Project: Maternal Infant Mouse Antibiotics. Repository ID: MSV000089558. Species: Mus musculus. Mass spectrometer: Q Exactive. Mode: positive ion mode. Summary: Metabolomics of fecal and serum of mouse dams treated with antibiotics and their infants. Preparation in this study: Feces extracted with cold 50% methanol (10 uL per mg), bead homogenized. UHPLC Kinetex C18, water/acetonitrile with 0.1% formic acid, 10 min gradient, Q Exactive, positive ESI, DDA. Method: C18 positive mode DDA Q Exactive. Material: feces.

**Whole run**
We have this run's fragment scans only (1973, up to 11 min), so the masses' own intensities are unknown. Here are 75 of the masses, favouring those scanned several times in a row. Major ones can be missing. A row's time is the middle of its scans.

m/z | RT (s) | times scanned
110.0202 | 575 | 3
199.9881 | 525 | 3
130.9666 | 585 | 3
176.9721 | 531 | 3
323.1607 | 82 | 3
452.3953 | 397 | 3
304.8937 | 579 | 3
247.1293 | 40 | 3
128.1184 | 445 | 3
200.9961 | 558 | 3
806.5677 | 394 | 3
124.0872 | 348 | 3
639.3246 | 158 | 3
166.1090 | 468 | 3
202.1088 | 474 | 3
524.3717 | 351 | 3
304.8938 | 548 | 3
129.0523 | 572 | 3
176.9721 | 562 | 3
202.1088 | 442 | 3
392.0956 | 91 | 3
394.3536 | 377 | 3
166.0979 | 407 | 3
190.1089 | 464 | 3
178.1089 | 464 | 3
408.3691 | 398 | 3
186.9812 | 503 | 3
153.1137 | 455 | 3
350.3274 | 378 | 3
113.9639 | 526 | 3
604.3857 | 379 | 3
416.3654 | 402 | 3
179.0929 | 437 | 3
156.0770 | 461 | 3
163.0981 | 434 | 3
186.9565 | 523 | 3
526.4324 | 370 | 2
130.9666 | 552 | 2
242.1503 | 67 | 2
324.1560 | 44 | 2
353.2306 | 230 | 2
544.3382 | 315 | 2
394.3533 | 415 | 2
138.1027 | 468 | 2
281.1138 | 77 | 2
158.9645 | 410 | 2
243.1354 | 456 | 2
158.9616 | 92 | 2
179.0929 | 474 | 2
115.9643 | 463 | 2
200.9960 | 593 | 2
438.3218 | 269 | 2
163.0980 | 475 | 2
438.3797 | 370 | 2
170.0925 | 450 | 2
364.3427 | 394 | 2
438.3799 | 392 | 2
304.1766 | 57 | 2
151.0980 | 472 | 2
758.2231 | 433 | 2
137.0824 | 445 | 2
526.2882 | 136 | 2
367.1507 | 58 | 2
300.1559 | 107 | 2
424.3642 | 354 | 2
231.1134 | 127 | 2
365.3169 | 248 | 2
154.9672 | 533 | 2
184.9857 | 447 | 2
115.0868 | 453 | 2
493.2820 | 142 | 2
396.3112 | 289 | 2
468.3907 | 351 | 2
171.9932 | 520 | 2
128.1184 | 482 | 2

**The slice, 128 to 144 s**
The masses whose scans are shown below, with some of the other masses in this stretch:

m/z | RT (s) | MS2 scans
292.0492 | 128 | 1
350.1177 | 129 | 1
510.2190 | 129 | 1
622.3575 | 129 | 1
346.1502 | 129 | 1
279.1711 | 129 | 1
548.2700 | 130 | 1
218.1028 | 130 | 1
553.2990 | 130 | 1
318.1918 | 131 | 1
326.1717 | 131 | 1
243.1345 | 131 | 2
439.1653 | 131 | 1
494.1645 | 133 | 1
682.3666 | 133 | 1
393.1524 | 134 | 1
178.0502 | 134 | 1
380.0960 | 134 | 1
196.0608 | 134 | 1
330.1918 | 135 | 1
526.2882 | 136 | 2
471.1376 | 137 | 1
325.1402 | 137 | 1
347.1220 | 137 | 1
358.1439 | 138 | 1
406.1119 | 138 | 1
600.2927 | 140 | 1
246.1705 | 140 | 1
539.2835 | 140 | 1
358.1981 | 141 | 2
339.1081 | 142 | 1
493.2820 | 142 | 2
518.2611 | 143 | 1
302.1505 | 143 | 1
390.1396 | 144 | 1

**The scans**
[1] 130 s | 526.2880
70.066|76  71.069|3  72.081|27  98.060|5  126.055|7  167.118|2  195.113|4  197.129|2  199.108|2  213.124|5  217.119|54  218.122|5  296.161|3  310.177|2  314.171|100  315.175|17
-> Best ion formula, uncertain: C24H40N5O8+. (p = 0.66).
Peak assignments:
  314.171 = C14H24N3O5+
  217.119 = C9H17N2O4+
  213.124 = C10H17N2O3+
  195.113 = C10H15N2O2+
  126.055 = C6H8NO2+
  98.060 = C5H8NO+
  72.081 = C4H10N+
  70.066 = C4H8N+

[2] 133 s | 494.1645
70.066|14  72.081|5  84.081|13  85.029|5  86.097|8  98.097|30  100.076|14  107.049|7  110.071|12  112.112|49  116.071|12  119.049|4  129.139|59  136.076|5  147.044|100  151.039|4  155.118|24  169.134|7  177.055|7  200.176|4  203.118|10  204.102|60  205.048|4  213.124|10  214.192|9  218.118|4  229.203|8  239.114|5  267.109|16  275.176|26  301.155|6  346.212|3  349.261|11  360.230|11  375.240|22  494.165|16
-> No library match. No formula scored well. Small ions: 169.134 C9H17N2O+, 155.118 C8H15N2O+, 136.076 C8H10NO+, 129.139 C7H17N2+, 116.071 C5H10NO2+, 112.112 C7H14N+, 110.071 C5H8N3+, 107.049 C7H7O+, 100.076 C5H10NO+, 98.097 C6H12N+, 86.097 C5H12N+, 84.081 C5H10N+, 70.066 C4H8N+.

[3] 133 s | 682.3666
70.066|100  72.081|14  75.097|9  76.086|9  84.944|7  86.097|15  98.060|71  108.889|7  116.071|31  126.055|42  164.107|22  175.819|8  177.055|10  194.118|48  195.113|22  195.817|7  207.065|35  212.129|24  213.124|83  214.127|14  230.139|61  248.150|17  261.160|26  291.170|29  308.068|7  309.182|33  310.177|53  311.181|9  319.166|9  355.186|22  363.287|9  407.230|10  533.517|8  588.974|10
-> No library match. No formula scored well. Small ions: 164.107 C10H14NO+, 126.055 C6H8NO2+, 116.071 C5H10NO2+, 98.060 C5H8NO+, 86.097 C5H12N+, 72.081 C4H10N+, 70.066 C4H8N+.

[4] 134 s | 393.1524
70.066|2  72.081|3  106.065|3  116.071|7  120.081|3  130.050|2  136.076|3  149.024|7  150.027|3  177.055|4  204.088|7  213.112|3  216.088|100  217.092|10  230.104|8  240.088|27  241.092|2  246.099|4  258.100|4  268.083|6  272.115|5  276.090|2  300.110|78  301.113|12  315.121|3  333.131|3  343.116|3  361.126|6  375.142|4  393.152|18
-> [M+H]+ of C16H20N6O6; best candidate, uncertain: COC(=O)NC(C(=O)OC)C(O)Cc1c(C)nc2n(C)c3nc[nH]c3c(=O)n12. (p = 0.66).
Candidates for C16H20N6O6 [M+H]+, with the chance of each:
  66% COC(=O)NC(C(=O)OC)C(O)Cc1c(C)nc2n(C)c3nc[nH]c3c(=O)n12
  3% COC(=O)NC(CC(O)c1c(C)nc2n(C)c3nc[nH]c3c(=O)n12)C(=O)OC (in silico)
  31% other
Peak assignments:
  393.152 = C16H21N6O6+ precursor
  361.126 = C15H17N6O5+ (loss of CH4O)
  300.110 = C14H14N5O3+ (loss of C2H7NO3)
  272.115 = C13H14N5O2+
  268.083 = C13H10N5O2+
  258.100 = C12H12N5O2+
  240.088 = C12H10N5O+
  230.104 = C11H12N5O+
  216.088 = C10H10N5O+
  204.088 = C9H10N5O+
  177.055 = C10H9O3+
  149.024 = C8H5O3+
  116.071 = C5H10NO2+

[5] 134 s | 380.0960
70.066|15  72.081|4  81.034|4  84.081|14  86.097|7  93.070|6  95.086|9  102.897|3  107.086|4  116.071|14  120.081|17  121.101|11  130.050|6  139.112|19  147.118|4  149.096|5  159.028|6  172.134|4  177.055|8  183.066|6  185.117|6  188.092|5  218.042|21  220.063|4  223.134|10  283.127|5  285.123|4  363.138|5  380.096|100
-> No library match. Formula candidates: C15H19NNaO9+, score 0.48. Mass differences fit C6H10O5 to 218.042. Small ions: 172.134 C9H18NO2+, 149.096 C10H13O+, 147.118 C11H15+, 139.112 C9H15O+, 130.050 C5H8NO3+, 121.101 C9H13+, 120.081 C8H10N+, 116.071 C5H10NO2+, 107.086 C8H11+, 95.086 C7H11+, 93.070 C7H9+, 86.097 C5H12N+, 84.081 C5H10N+, 81.034 C5H5O+, 72.081 C4H10N+, 70.066 C4H8N+.

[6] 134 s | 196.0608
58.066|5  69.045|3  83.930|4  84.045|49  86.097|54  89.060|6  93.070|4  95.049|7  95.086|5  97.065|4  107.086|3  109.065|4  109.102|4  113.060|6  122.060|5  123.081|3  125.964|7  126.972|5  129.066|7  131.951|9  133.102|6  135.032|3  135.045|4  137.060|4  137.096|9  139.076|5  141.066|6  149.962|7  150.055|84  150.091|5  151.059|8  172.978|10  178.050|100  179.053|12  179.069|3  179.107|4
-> Likely formula C9H9NO4 ([M+H]+, ion C9H10NO4+). (p = 0.81).
Peak assignments:
  178.050 = C9H8NO3+ (loss of H2O)
  150.055 = C8H8NO2+ (loss of CH2O2)
  122.060 = C7H8NO+ (loss of C2H2O3)
  113.060 = C6H9O2+ (loss of C3HNO2)
  109.065 = C7H9O+ (loss of C2HNO3)
  95.049 = C6H7O+
  84.045 = C4H6NO+

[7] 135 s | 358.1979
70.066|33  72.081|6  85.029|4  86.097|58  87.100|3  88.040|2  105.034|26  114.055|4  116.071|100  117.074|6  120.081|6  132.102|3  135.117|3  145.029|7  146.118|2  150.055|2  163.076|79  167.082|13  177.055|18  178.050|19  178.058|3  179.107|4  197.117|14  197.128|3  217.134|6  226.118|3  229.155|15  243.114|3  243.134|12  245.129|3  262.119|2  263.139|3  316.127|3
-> [M+H]+ of C16H27N3O6; a weak lead is Ile-Glu-Pro, CCC(C)C(N)C(=O)NC(CCC(=O)O)C(=O)N1CCCC1C(=O)O or something close to it. (p = 0.51).
Peak assignments:
  243.134 = C11H19N2O4+
  229.155 = C11H21N2O3+
  217.134 = C13H17N2O+
  197.117 = C11H17O3+
  179.107 = C11H15O2+
  178.050 = C9H8NO3+
  177.055 = C10H9O3+
  167.082 = C8H11N2O2+
  163.076 = C10H11O2+
  145.029 = C9H5O2+
  120.081 = C8H10N+
  116.071 = C5H10NO2+
  105.034 = C7H5O+
  86.097 = C5H12N+
  85.029 = C4H5O2+
  72.081 = C4H10N+
  70.066 = C4H8N+

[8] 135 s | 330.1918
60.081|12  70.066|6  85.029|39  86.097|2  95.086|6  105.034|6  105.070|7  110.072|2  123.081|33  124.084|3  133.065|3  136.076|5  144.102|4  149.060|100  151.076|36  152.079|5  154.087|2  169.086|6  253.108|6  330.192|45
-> Tentatively the lipid CAR 9:2;O2 (C16H27NO6, [M+H]+). (p = 0.50).
Peak assignments:
  330.192 = C16H28NO6+ precursor
  253.108 = C13H17O5+
  169.086 = C9H13O3+
  151.076 = C9H11O2+
  149.060 = C9H9O2+
  136.076 = C8H10NO+
  123.081 = C8H11O+
  105.070 = C8H9+
  105.034 = C7H5O+
  95.086 = C7H11+
  85.029 = C4H5O2+
  70.066 = C4H8N+
  60.081 = C3H10N+

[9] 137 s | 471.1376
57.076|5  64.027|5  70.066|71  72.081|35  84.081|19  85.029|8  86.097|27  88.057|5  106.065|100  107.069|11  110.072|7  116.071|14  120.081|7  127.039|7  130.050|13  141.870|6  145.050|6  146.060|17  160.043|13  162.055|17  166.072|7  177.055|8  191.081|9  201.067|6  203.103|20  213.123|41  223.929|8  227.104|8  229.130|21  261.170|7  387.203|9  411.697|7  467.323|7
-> Likely formula C19H26N4O6S2 ([M+H]+, ion C19H27N4O6S2+). A better scan would help confirm this. (p = 0.81).
Candidates for C19H26N4O6S2 [M+H]+, with the chance of each:
  15% CC1(C)SC(C(NC(=O)C(N)c2ccccc2)C(=O)NC(CS)C(=O)O)NC1C(=O)O (in silico)
  85% other
Peak assignments:
  229.130 = C9H17N4O3+
  227.104 = C10H15N2O4+
  213.123 = C10H17N2O3+
  203.103 = C8H15N2O4+
  201.067 = C11H9N2O2+
  191.081 = C10H11N2O2+
  177.055 = C10H9O3+
  162.055 = C9H8NO2+
  160.043 = C6H10NO2S+
  146.060 = C9H8NO+
  145.050 = C6H9O4+
  130.050 = C5H8NO3+
  127.039 = C6H7O3+
  120.081 = C8H10N+
  116.071 = C5H10NO2+
  110.072 = C5H8N3+
  106.065 = C7H8N+
  86.097 = C5H12N+
  85.029 = C4H5O2+
  84.081 = C5H10N+
  72.081 = C4H10N+
  70.066 = C4H8N+

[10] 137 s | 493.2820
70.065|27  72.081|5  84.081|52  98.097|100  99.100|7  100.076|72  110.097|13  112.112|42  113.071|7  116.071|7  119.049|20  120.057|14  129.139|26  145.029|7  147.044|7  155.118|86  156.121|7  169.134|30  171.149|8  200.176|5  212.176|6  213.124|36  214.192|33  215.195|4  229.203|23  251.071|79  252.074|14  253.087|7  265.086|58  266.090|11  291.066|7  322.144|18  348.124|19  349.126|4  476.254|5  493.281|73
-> [M+H]+ of C28H36N4O4; a weak lead is O=C1C2c3cc(ccc3OC2c2ccc(O)cc2)C2CC(O)=NCCCN1CCCCNCCCN2 or something close to it. (p = 0.51).
Candidates for C28H36N4O4 [M+H]+, with the chance of each:
  37% O=C1C2c3cc(ccc3OC2c2ccc(O)cc2)C2CC(O)=NCCCN1CCCCNCCCN2
  6% O=C1CC2NCCCNCCCCN(CCCN1)C(=O)C=Cc1ccc(O)c(c1)Oc1ccc2cc1
  4% O=C1CC2NCCCCNCCCN(CCCN1)C(=O)C1c3cc2ccc3OC1c1ccc(O)cc1
  4% O=C1CC2NCCCNCCCCN(CCCN1)C(=O)C1c3c(cccc32)OC1c1ccc(O)cc1
  49% other
Peak assignments:
  493.281 = C28H37N4O4+ precursor
  348.124 = C21H18NO4+
  322.144 = C20H20NO3+
  291.066 = C18H11O4+
  265.086 = C17H13O3+
  253.087 = C16H13O3+
  251.071 = C16H11O3+
  229.203 = C11H25N4O+
  214.192 = C11H24N3O+
  213.124 = C10H17N2O3+
  212.176 = C11H22N3O+
  200.176 = C10H22N3O+
  171.149 = C9H19N2O+
  169.134 = C9H17N2O+
  155.118 = C8H15N2O+
  147.044 = C9H7O2+
  145.029 = C9H5O2+
  129.139 = C7H17N2+
  120.057 = C8H8O+•
  119.049 = C8H7O+
  116.071 = C5H10NO2+
  113.071 = C5H9N2O+
  112.112 = C7H14N+
  110.097 = C7H12N+
  100.076 = C5H10NO+
  98.097 = C6H12N+
  84.081 = C5H10N+
  72.081 = C4H10N+
  70.065 = C4H8N+

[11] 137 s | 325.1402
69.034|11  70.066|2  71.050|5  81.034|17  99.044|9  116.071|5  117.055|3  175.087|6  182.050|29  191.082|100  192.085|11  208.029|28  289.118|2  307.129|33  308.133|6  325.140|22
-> Likely Quinoxalinedione + 2Methyl +, Cc1cc2[nH]c(=O)c(=O)n(CC(O)C(O)C(O)CO)c2cc1C (C15H20N2O6, [M+H]+). (p = 0.81).
Candidates for C15H20N2O6 [M+H]+, with the chance of each:
  81% Quinoxalinedione + 2Methyl +, Cc1cc2[nH]c(=O)c(=O)n(CC(O)C(O)C(O)CO)c2cc1C
  19% other
Peak assignments:
  325.140 = C15H21N2O6+ precursor
  307.129 = C15H19N2O5+ (loss of H2O)
  191.082 = C10H11N2O2+ (*n1c(=O)c(=O)[nH]c2cc(C)c(C)cc21)
  175.087 = C10H11N2O+
  116.071 = C5H10NO2+
  99.044 = C5H7O2+
  81.034 = C5H5O+
  71.050 = C4H7O+
  69.034 = C4H5O+

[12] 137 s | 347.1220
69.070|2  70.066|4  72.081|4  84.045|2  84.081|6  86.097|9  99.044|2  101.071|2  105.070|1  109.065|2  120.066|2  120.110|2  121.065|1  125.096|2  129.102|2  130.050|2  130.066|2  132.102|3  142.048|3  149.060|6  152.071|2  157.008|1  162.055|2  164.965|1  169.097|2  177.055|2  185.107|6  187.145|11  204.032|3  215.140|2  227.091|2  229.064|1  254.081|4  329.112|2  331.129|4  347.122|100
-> Comes out with scan 11, and the two masses fit one molecule, C15H20N2O6, as [M+H]+ there and [M+Na]+ here. So this ion is probably C15H20N2NaO6+.
Peak assignments:
  347.122 = C15H20N2NaO6+ precursor
  329.112 = C15H18N2NaO5+ (loss of H2O)
  254.081 = C15H12NO3+
  227.091 = C11H15O5+
  185.107 = C12H13N2+
  177.055 = C10H9O3+
  169.097 = C8H13N2O2+
  162.055 = C9H8NO2+
  152.071 = C8H10NO2+
  149.060 = C9H9O2+
  142.048 = C4H9NNaO3+
  132.102 = C6H14NO2+
  130.066 = C9H8N+
  130.050 = C5H8NO3+
  129.102 = C6H13N2O+
  125.096 = C8H13O+
  121.065 = C8H9O+
  120.066 = C4H10NO3+
  109.065 = C7H9O+
  105.070 = C8H9+
  101.071 = C4H9N2O+
  99.044 = C5H7O2+
  86.097 = C5H12N+
  84.081 = C5H10N+
  84.045 = C4H6NO+
  72.081 = C4H10N+
  70.066 = C4H8N+
  69.070 = C5H9+

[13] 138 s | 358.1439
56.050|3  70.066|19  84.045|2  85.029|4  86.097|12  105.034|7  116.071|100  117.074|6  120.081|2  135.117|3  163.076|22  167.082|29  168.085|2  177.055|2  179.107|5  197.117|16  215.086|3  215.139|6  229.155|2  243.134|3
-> Best ion formula, uncertain: C15H24N3O5S+. (p = 0.59).
Candidates, with the chance of each:
  12% CSCCC(NC(=O)C1CCC(=O)N1)C(=O)N1CCCC1C(=O)O as [M+H]+ (in silico)
  7% Glu-Met-Pro, CSCCC(NC(=O)C(N)CCC(=O)O)C(=O)N1CCCC1C(=O)O as [M+H-H2O]+
  81% other
Peak assignments:
  215.139 = C10H19N2O3+
  197.117 = C11H17O3+
  179.107 = C11H15O2+
  167.082 = C8H11N2O2+
  163.076 = C10H11O2+
  116.071 = C5H10NO2+
  105.034 = C7H5O+
  86.097 = C5H12N+
  70.066 = C4H8N+

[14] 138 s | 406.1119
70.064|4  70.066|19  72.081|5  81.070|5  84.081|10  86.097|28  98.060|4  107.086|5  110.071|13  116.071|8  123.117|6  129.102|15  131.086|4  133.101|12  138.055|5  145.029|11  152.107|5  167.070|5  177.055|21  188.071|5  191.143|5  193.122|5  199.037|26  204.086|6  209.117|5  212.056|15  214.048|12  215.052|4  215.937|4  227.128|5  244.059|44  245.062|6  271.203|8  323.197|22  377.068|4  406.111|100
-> Likely formula C17H21NO9 ([M+Na]+, ion C17H21NNaO9+). Another ion of the same compound would help confirm this. (p = 0.73).
Peak assignments:
  406.111 = C17H21NNaO9+ precursor
  244.059 = C11H11NNaO4+
  227.128 = C12H19O4+
  214.048 = C10H9NNaO3+
  212.056 = C9H10NO5+
  209.117 = C12H17O3+
  204.086 = C8H14NO5+
  199.037 = C10H8NaO3+
  193.122 = C12H17O2+
  191.143 = C13H19O+
  188.071 = C11H10NO2+
  177.055 = C10H9O3+
  167.070 = C9H11O3+
  152.107 = C9H14NO+
  145.029 = C9H5O2+
  138.055 = C7H8NO2+
  133.101 = C10H13+
  131.086 = C10H11+
  123.117 = C9H15+
  116.071 = C5H10NO2+
  107.086 = C8H11+
  98.060 = C5H8NO+
  86.097 = C5H12N+
  84.081 = C5H10N+
  81.070 = C6H9+
  72.081 = C4H10N+
  70.066 = C4H8N+

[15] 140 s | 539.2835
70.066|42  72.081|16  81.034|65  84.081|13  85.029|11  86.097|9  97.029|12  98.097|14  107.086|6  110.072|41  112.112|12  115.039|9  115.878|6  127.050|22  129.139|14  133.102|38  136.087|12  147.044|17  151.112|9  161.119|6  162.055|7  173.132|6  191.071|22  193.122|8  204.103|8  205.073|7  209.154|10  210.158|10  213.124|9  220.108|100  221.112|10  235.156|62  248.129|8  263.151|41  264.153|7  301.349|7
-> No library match. Formula candidates: C24H39N6O8+, score 0.40. Small ions: 173.132 C13H17+, 151.112 C10H15O+, 136.087 C7H10N3+, 133.102 C10H13+, 129.139 C7H17N2+, 127.050 C5H7N2O2+, 115.039 C5H7O3+, 112.112 C7H14N+, 110.072 C5H8N3+, 107.086 C8H11+, 98.097 C6H12N+, 97.029 C5H5O2+, 86.097 C5H12N+, 85.029 C4H5O2+, 84.081 C5H10N+, 81.034 C5H5O+, 72.081 C4H10N+, 70.066 C4H8N+.

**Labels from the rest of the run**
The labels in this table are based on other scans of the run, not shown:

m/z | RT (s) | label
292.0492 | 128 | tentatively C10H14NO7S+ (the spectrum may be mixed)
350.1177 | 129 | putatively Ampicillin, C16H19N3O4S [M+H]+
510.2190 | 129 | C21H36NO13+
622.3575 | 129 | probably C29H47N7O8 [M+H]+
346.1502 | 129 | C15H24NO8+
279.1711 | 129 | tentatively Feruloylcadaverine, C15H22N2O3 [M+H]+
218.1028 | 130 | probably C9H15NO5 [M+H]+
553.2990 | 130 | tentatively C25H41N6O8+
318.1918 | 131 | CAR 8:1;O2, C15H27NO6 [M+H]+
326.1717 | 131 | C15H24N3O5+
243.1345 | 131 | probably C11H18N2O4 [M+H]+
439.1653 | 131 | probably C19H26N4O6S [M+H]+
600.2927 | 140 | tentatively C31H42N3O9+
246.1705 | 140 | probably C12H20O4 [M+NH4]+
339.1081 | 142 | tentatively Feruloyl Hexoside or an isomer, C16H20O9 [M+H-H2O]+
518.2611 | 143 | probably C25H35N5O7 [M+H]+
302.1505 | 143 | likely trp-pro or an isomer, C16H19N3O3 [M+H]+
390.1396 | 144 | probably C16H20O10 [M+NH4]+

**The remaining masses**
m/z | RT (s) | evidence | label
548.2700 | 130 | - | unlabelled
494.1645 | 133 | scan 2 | unlabelled
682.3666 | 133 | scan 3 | unlabelled
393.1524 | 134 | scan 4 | tentatively COC(=O)NC(C(=O)OC)C(O)Cc1c(C)nc2n(C)c3nc[nH]c3c(=O)n12, C16H20N6O6 [M+H]+
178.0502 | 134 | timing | probably [M+H-H2O]+ of the molecule that gives 196.0608 (C9H9NO4)
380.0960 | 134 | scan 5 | unlabelled
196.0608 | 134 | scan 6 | probably C9H9NO4 [M+H]+
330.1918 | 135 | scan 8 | tentatively CAR 9:2;O2, C16H27NO6 [M+H]+
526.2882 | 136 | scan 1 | tentatively C24H40N5O8+
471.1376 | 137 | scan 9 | probably C19H26N4O6S2 [M+H]+
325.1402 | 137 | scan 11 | likely Quinoxalinedione + 2Methyl +, C15H20N2O6 [M+H]+
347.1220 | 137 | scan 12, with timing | probably [M+Na]+ of the molecule that gives 325.1402 (likely Quinoxalinedione + 2Methyl +)
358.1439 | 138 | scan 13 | tentatively C15H24N3O5S+
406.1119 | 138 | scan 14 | probably C17H21NO9 [M+Na]+
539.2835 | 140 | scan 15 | unlabelled
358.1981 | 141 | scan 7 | tentatively Ile-Glu-Pro or an isomer, C16H27N3O6 [M+H]+
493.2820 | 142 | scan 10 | tentatively O=C1C2c3cc(ccc3OC2c2ccc(O)cc2)C2CC(O)=NCCCN1CCCCNCCCN2 or an isomer, C28H36N4O4 [M+H]+

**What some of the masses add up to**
- At 134 s, 2 masses probably come from one molecule, C9H9NO4: 196.0608 [M+H]+ and 178.0502 [M+H-H2O]+.
- At 137 s, 2 masses probably come from one molecule, likely Quinoxalinedione + 2Methyl + (C15H20N2O6): 325.1402 [M+H]+ and 347.1220 [M+Na]+.